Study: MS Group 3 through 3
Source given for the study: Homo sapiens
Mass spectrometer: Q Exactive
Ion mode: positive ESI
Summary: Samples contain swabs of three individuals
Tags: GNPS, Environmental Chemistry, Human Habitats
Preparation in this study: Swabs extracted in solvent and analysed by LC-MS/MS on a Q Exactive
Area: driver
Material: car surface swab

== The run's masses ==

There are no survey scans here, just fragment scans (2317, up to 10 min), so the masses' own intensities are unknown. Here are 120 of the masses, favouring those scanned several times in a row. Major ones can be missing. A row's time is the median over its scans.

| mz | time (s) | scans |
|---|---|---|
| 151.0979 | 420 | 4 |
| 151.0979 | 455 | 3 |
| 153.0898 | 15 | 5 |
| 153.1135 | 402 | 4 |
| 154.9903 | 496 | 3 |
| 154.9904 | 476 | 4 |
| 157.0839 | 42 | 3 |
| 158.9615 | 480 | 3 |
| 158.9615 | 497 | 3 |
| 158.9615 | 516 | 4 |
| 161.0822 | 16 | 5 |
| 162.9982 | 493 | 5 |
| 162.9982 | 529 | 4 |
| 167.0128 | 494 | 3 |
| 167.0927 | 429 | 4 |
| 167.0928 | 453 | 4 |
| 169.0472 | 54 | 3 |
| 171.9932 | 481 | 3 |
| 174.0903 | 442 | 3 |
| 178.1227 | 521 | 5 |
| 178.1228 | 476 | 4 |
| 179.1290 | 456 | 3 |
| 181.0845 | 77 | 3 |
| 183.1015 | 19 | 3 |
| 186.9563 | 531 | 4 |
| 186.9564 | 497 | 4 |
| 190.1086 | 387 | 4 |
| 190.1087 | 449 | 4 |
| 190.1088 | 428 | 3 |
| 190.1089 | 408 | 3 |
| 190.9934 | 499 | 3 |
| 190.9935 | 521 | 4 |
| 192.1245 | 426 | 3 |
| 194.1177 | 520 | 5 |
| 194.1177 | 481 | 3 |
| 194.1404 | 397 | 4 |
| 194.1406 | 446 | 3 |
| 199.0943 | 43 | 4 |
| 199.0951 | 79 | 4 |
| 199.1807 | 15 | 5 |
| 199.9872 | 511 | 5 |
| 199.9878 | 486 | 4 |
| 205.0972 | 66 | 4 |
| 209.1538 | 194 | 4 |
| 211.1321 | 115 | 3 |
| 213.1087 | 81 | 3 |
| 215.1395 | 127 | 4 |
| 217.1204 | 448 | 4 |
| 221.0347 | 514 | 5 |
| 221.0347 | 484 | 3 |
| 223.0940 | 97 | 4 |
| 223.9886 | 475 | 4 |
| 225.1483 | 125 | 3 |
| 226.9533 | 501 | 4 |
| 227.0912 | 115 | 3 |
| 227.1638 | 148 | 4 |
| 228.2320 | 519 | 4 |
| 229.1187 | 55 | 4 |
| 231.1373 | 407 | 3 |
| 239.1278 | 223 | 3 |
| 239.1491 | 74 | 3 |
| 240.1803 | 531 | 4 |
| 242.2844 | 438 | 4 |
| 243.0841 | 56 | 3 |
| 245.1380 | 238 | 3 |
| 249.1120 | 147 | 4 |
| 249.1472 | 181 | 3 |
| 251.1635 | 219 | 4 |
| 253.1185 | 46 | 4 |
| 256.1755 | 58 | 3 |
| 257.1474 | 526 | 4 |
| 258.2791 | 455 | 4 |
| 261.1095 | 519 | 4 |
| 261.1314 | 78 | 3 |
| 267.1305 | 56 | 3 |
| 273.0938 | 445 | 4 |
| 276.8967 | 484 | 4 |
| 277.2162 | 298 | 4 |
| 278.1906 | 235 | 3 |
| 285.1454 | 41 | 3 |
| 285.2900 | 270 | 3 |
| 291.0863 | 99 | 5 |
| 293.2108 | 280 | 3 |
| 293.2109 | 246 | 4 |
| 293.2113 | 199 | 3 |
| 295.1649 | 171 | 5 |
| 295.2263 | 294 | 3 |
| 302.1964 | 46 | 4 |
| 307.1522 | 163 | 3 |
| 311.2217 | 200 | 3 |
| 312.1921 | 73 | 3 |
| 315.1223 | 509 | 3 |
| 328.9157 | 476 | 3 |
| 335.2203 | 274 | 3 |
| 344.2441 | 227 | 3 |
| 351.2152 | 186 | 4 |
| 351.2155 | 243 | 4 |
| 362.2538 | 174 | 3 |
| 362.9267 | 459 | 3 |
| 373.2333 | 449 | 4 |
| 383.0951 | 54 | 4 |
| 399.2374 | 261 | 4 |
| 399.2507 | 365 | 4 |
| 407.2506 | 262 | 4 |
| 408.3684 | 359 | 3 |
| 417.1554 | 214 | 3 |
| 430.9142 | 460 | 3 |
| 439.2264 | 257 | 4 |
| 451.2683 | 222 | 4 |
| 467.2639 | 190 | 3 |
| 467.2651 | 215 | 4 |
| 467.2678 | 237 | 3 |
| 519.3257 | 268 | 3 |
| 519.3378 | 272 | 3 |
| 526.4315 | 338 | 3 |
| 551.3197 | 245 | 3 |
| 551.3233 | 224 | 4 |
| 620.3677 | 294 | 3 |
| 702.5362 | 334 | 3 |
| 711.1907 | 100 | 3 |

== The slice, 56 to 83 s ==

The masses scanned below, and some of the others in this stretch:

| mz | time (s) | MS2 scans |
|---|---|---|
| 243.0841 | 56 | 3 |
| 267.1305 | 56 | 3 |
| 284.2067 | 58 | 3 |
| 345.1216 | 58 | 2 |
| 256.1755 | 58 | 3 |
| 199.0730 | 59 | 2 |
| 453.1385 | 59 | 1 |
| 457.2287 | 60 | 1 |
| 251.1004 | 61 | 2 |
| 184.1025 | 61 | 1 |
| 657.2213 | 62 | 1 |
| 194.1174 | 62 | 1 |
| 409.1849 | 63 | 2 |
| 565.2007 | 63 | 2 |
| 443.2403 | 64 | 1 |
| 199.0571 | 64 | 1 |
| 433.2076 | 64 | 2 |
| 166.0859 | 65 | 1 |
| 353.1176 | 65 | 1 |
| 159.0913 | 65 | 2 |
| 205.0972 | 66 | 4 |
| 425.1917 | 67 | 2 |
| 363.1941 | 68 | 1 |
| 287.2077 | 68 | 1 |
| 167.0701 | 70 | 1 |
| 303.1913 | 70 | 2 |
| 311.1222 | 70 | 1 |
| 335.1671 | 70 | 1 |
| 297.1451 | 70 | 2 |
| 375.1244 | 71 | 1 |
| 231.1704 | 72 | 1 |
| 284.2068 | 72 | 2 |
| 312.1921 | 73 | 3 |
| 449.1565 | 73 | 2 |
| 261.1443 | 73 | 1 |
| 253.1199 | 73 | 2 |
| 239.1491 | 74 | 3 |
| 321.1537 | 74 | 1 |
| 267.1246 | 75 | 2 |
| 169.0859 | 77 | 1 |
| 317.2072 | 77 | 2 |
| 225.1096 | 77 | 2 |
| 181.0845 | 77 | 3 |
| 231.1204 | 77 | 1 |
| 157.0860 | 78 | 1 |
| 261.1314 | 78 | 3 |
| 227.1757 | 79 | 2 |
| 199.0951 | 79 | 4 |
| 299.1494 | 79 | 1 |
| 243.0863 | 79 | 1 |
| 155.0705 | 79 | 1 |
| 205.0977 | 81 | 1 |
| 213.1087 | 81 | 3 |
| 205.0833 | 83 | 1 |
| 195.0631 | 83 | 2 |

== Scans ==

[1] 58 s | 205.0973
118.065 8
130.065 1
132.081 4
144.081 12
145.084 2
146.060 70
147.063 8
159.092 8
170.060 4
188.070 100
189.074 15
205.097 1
Tryptophan, C11H12N2O2, [M+H]+, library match (level 2). SMILES NC(Cc1c[nH]c2ccccc12)C(=O)O Could also be O=C(O)CNCc1c[nH]c2ccccc12. (Organoheterocyclic compounds / Indoles and derivatives).
Assigned peaks: 205.097: precursor; 188.070: C11H10NO2+; 170.060: C11H8NO+; 159.092: C10H11N2+; 146.060: C9H8NO+; 144.081: C10H10N+; 132.081: C9H10N+; 130.065: C9H8N+; 118.065: C8H8N+

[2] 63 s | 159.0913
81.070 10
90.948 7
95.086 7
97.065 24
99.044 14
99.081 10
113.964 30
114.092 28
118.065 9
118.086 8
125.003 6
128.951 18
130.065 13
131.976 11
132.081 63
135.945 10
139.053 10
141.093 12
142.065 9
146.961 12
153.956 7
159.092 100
Ion C10H11N2+, likely [M+H]+ of C10H10N2; structure open.

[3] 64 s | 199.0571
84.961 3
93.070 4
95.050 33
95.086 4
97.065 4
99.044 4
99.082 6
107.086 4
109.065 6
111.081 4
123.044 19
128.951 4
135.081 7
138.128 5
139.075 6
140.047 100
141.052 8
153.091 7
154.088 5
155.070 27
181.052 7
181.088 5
Formula: undetermined. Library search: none.

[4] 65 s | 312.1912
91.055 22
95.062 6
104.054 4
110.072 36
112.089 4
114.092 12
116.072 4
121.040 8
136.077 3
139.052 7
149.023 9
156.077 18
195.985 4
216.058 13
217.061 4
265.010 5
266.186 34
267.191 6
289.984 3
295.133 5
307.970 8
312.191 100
Ion C15H26N3O4+, likely [M+H]+ of C15H25N3O4; structure open.
Assigned peaks: 312.191: precursor; 266.186: C14H24N3O2+; 156.077: C6H10N3O2+; 149.023: C8H5O3+; 121.040: C6H5N2O+; 114.092: C6H12NO+; 110.072: C5H8N3+; 91.055: C7H7+

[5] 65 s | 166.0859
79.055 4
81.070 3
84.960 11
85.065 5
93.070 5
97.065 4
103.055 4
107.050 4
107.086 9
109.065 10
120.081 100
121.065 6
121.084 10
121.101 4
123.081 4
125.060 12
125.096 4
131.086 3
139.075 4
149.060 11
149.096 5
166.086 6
Composition C9H12NO2+; not identified further.
Assigned peaks: 166.086: precursor; 149.060: C9H9O2+; 125.060: C7H9O2+; 121.065: C8H9O+; 120.081: C8H10N+; 109.065: C7H9O+; 107.086: C8H11+; 103.055: C8H7+; 93.070: C7H9+; 85.065: C5H9O+

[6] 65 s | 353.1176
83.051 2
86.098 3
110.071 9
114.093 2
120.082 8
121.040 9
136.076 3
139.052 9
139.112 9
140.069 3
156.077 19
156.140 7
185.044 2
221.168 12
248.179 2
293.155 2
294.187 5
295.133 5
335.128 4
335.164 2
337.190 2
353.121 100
Fragments with one fitting formula: 156.077 C6H10N3O2+, 136.076 C8H10NO+, 110.071 C5H8N3+. Often a marker: 136.076 (tyrosine immonium), 110.071 (histidine immonium); isomers are possible. Formula: undetermined. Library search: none.

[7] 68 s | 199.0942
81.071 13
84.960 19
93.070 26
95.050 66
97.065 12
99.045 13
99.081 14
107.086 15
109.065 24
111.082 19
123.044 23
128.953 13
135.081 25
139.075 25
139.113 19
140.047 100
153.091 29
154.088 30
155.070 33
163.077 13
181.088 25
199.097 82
Fragments with one fitting formula: 123.044 C7H7O2+, 99.081 C6H11O+. Formula: undetermined. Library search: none.

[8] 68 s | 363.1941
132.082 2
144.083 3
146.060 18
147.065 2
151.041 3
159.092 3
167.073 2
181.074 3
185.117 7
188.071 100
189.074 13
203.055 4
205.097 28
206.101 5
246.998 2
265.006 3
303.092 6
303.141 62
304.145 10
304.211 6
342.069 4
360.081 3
Best ion formula, uncertain: C19H27N2O5+.
Assigned peaks: 205.097: C11H13N2O2+; 188.071: C11H10NO2+; 185.117: C10H17O3+; 146.060: C9H8NO+

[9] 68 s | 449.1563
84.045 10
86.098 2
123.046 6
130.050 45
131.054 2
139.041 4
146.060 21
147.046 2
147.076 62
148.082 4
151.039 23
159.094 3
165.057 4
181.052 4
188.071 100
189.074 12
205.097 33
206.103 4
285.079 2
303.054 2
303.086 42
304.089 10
Ion C21H25N2O9+, likely [M+H]+ of C21H24N2O9; structure open.
Assigned peaks: 303.086: C16H15O6+; 205.097: C11H13N2O2+; 188.071: C11H10NO2+; 151.039: C8H7O3+; 147.076: C5H11N2O3+; 146.060: C9H8NO+; 130.050: C5H8NO3+; 84.045: C4H6NO+
Candidates for C21H24N2O9 [M+H]+, with the chance of each: 0.15 NC(=O)CCC(NCc1c(O)cc(O)c2c1OC(c1ccc(O)c(O)c1)C(O)C2)C(=O)O (in silico); 0.85 not listed

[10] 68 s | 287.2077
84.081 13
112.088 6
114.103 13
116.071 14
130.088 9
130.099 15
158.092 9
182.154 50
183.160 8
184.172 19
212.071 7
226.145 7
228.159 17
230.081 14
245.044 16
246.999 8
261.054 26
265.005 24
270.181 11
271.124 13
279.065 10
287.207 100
Precursor loses NH3 to 270.181. Fragments with one fitting formula: 158.092 C6H12N3O2+, 116.071 C5H10NO2+, 114.103 C5H12N3+, 84.081 C5H10N+. Often a marker: 84.081 (lysine or pipecolate immonium); isomers are possible. Formula: undetermined. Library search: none.

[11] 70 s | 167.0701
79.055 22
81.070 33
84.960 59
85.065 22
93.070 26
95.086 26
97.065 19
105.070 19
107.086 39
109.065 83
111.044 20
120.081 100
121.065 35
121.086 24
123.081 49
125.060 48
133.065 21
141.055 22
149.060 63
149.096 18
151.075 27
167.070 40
Precursor loses H2O to 149.060, C2H2O to 125.060, CH2O2 to 121.065, C3H2O3 to 81.070. Fragments with one fitting formula: 125.060 C7H9O2+, 121.065 C8H9O+, 111.044 C6H7O2+, 109.065 C7H9O+, 107.086 C8H11+, 105.070 C8H9+, 97.065 C6H9O+, 95.086 C7H11+, 93.070 C7H9+, 85.065 C5H9O+, 81.070 C6H9+, 79.055 C6H7+. Formula: undetermined. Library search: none.

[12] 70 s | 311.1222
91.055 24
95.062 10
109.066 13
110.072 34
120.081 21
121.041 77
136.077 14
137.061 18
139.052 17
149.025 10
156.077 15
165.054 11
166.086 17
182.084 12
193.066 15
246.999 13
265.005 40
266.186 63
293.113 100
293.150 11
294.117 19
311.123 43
Best ion formula, uncertain: C12H20N2NaO6+. The call may need more than this one scan.

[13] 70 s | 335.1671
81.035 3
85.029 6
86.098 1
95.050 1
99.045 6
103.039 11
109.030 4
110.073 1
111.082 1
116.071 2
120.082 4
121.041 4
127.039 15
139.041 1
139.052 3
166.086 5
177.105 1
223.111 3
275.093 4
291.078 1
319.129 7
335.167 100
Fragments with one fitting formula: 127.039 C6H7O3+, 116.071 C5H10NO2+, 103.039 C4H7O3+, 99.045 C5H7O2+, 85.029 C4H5O2+. Formula: undetermined. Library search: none.

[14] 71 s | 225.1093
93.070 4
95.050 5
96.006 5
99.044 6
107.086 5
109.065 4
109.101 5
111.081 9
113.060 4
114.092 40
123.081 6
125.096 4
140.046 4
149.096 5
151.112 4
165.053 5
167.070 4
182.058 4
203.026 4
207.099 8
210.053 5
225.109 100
Best ion formula, uncertain: C10H18NaO4+.
Assigned peaks: 225.109: precursor; 207.099: C10H16NaO3+; 165.053: C7H10NaO3+; 151.112: C10H15O+; 149.096: C10H13O+; 125.096: C8H13O+; 113.060: C6H9O2+; 111.081: C7H11O+; 109.101: C8H13+; 109.065: C7H9O+; 107.086: C8H11+; 99.044: C5H7O2+; 95.050: C6H7O+; 93.070: C7H9+
Candidates for C10H18O4 [M+Na]+, with the chance of each: 0.12 Sebacic acid, O=C(O)CCCCCCCCC(=O)O; 0.88 not listed

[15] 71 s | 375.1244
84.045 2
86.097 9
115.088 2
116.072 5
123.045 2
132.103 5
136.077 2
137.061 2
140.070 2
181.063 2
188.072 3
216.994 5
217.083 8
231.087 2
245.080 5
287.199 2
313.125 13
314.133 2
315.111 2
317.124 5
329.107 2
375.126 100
Fragments with one fitting formula: 136.077 C8H10NO+, 86.097 C5H12N+. Often a marker: 86.097 (leucine or isoleucine immonium); isomers are possible. Formula: undetermined. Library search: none.

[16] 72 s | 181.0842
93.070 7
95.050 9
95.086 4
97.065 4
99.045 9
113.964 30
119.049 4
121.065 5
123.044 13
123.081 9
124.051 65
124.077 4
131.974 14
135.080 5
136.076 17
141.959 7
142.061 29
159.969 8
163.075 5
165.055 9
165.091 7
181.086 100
Composition C8H14NaO3+; not identified further. Another ion of the same compound would help confirm this.

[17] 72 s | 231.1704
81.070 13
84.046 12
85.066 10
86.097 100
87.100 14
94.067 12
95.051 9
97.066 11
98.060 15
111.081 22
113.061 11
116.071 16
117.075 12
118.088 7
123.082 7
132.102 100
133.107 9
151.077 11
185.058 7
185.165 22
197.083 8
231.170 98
Ion C11H23N2O3+, likely [M+H]+ of C11H22N2O3; structure open. This scan alone may not settle the call.
Assigned peaks: 231.170: precursor; 185.165: C10H21N2O+; 132.102: C6H14NO2+; 116.071: C5H10NO2+; 111.081: C7H11O+; 98.060: C5H8NO+; 86.097: C5H12N+; 81.070: C6H9+
Candidates for C11H22N2O3 [M+H]+, with the chance of each: 0.19 2-(5-aminopentanoylamino)-4-methylpentanoic acid, CC(C)CC(NC(=O)CCCCN)C(=O)O; 0.07 Valylleucine, CC(C)CC(NC(=O)C(N)C(C)C)C(=O)O; 0.74 not listed

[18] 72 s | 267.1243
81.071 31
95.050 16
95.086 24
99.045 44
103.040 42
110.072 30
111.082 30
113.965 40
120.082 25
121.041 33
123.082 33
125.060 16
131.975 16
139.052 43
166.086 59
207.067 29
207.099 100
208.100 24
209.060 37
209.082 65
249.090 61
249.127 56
Fragments with one fitting formula: 125.060 C7H9O2+. Formula: undetermined. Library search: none.

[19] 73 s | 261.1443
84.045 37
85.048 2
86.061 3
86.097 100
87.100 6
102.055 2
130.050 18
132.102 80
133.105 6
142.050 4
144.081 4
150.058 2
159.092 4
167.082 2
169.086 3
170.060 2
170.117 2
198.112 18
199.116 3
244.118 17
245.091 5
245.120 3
gamma-Glutamylleucine, C11H20N2O5, [M+H]+, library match (level 2). SMILES CC(C)CC(N=C(O)CCC(N)C(=O)O)C(=O)O No standard was run, so an isomer is possible. (Carboxylic acids and derivatives).
Assigned peaks: 244.118: C11H18NO5+; 198.112: C10H16NO3+; 170.117: C9H16NO2+; 169.086: C9H13O3+; 142.050: C6H8NO3+; 132.102: C6H14NO2+; 130.050: C5H8NO3+; 102.055: C4H8NO2+; 86.097: C5H12N+; 86.061: C4H8NO+; 84.045: C4H6NO+

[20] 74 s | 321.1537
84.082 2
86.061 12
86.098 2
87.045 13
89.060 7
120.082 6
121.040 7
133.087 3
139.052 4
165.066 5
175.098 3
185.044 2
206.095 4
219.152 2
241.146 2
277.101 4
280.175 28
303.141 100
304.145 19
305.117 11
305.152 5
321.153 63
Fragments with one fitting formula: 89.060 C4H9O2+, 87.045 C4H7O2+, 86.061 C4H8NO+. Formula: undetermined. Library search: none.

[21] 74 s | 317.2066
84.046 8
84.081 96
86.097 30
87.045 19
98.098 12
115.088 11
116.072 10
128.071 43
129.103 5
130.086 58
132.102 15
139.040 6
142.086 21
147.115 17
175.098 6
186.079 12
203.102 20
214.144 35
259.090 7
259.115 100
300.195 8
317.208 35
Fragments with one fitting formula: 132.102 C6H14NO2+, 130.086 C6H12NO2+, 129.103 C6H13N2O+, 128.071 C6H10NO2+, 87.045 C4H7O2+, 86.097 C5H12N+, 84.081 C5H10N+. Often a marker: 86.097 (leucine or isoleucine immonium), 84.081 (lysine or pipecolate immonium); isomers are possible. Formula: undetermined. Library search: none.

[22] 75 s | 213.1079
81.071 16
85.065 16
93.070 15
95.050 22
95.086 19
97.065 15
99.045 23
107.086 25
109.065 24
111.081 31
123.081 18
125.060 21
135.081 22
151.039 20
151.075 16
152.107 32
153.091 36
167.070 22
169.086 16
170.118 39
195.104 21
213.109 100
Fragments with one fitting formula: 97.065 C6H9O+, 95.086 C7H11+, 95.050 C6H7O+, 93.070 C7H9+, 85.065 C5H9O+, 81.071 C6H9+. Formula: undetermined. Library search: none.

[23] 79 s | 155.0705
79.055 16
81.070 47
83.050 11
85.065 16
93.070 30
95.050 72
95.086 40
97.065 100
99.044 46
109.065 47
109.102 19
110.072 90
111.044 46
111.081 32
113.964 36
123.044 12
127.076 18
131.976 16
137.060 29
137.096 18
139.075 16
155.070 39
Ion C8H11O3+, likely [M+H]+ of C8H10O3; structure open.
Assigned peaks: 155.070: precursor; 137.060: C8H9O2+; 127.076: C7H11O2+; 123.044: C7H7O2+; 111.081: C7H11O+; 111.044: C6H7O2+; 109.065: C7H9O+; 99.044: C5H7O2+; 97.065: C6H9O+; 95.050: C6H7O+; 93.070: C7H9+; 85.065: C5H9O+; 83.050: C5H7O+; 81.070: C6H9+; 79.055: C6H7+

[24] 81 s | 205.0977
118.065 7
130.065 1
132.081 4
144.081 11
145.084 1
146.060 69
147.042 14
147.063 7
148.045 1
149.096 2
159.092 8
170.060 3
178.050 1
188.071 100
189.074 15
[M+H]+ of Tryptophan (C11H12N2O2); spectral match. C(c1c[nH]c2ccccc12)C(N)C(=O)O Ambiguous: O=C(O)CNCc1c[nH]c2ccccc12 fits too.
Assigned peaks: 188.071: C11H10NO2+; 170.060: C11H8NO+; 159.092: C10H11N2+; 146.060: C9H8NO+; 144.081: C10H10N+; 132.081: C9H10N+; 130.065: C9H8N+; 118.065: C8H8N+

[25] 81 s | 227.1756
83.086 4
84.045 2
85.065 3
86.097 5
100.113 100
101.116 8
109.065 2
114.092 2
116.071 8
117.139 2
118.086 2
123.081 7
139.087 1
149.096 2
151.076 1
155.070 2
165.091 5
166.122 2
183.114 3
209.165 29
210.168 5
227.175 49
Composition C12H23N2O2+; not identified further.
Assigned peaks: 227.175: precursor; 209.165: C12H21N2O+; 116.071: C5H10NO2+; 100.113: C6H14N+; 86.097: C5H12N+; 83.086: C6H11+

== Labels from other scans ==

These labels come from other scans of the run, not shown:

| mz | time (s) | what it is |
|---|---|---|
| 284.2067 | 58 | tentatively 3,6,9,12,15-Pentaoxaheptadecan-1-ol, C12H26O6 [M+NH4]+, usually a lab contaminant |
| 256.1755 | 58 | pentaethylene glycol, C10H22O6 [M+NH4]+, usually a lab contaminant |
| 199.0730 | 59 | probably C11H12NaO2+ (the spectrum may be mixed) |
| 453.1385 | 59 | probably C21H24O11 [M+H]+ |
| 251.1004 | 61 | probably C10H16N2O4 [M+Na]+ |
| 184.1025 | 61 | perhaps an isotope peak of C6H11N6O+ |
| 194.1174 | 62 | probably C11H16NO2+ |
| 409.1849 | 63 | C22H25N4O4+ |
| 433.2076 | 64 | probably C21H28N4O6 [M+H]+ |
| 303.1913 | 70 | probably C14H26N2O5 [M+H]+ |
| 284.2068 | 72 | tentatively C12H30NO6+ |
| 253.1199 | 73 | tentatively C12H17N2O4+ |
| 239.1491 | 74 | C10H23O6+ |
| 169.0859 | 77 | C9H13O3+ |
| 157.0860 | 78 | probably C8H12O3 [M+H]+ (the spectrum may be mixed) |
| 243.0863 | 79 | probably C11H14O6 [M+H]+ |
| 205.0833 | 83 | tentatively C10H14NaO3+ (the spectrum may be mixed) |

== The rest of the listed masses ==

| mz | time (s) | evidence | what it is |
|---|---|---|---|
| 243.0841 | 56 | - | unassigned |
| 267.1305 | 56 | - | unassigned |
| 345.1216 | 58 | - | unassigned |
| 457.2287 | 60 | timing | probably [2M+H]+ of the molecule that gives 251.1004 (C10H16N2O4) |
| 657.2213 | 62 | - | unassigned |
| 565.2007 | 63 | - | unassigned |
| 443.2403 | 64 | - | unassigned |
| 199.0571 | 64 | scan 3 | unassigned |
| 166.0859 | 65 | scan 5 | C9H12NO2+ |
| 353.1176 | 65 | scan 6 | unassigned |
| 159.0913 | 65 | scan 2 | probably C10H10N2 [M+H]+ |
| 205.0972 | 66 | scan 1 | putatively Tryptophan or an isomer, C11H12N2O2 [M+H]+ |
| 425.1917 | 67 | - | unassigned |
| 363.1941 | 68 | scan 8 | tentatively C19H27N2O5+ |
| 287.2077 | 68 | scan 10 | unassigned |
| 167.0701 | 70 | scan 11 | unassigned |
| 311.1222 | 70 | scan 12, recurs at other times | tentatively C12H20N2NaO6+ (perhaps background, or a peak's tail) |
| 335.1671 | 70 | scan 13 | unassigned |
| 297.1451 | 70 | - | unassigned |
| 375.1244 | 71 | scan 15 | unassigned |
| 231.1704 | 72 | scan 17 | probably C11H22N2O3 [M+H]+ |
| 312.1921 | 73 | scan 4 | probably C15H25N3O4 [M+H]+ |
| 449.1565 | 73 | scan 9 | probably C21H24N2O9 [M+H]+ |
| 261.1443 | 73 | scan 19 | putatively gamma-Glutamylleucine or an isomer, C11H20N2O5 [M+H]+ |
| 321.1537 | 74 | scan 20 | unassigned |
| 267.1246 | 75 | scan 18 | unassigned |
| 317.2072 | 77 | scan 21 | unassigned |
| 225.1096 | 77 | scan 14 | tentatively C10H18NaO4+ |
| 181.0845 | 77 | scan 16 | probably C8H14NaO3+ |
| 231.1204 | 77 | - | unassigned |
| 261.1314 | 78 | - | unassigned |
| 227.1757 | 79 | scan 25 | C12H23N2O2+ |
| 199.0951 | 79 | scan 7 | unassigned |
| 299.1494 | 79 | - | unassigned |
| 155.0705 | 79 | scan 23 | probably C8H10O3 [M+H]+ |
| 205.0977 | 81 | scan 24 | putatively Tryptophan or an isomer, C11H12N2O2 [M+H]+ |
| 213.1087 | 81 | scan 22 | unassigned |
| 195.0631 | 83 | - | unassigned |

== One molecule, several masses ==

- At 61 s, 2 masses probably come from one molecule, C10H16N2O4: 251.1004 [M+Na]+ and 457.2287 [2M+H]+.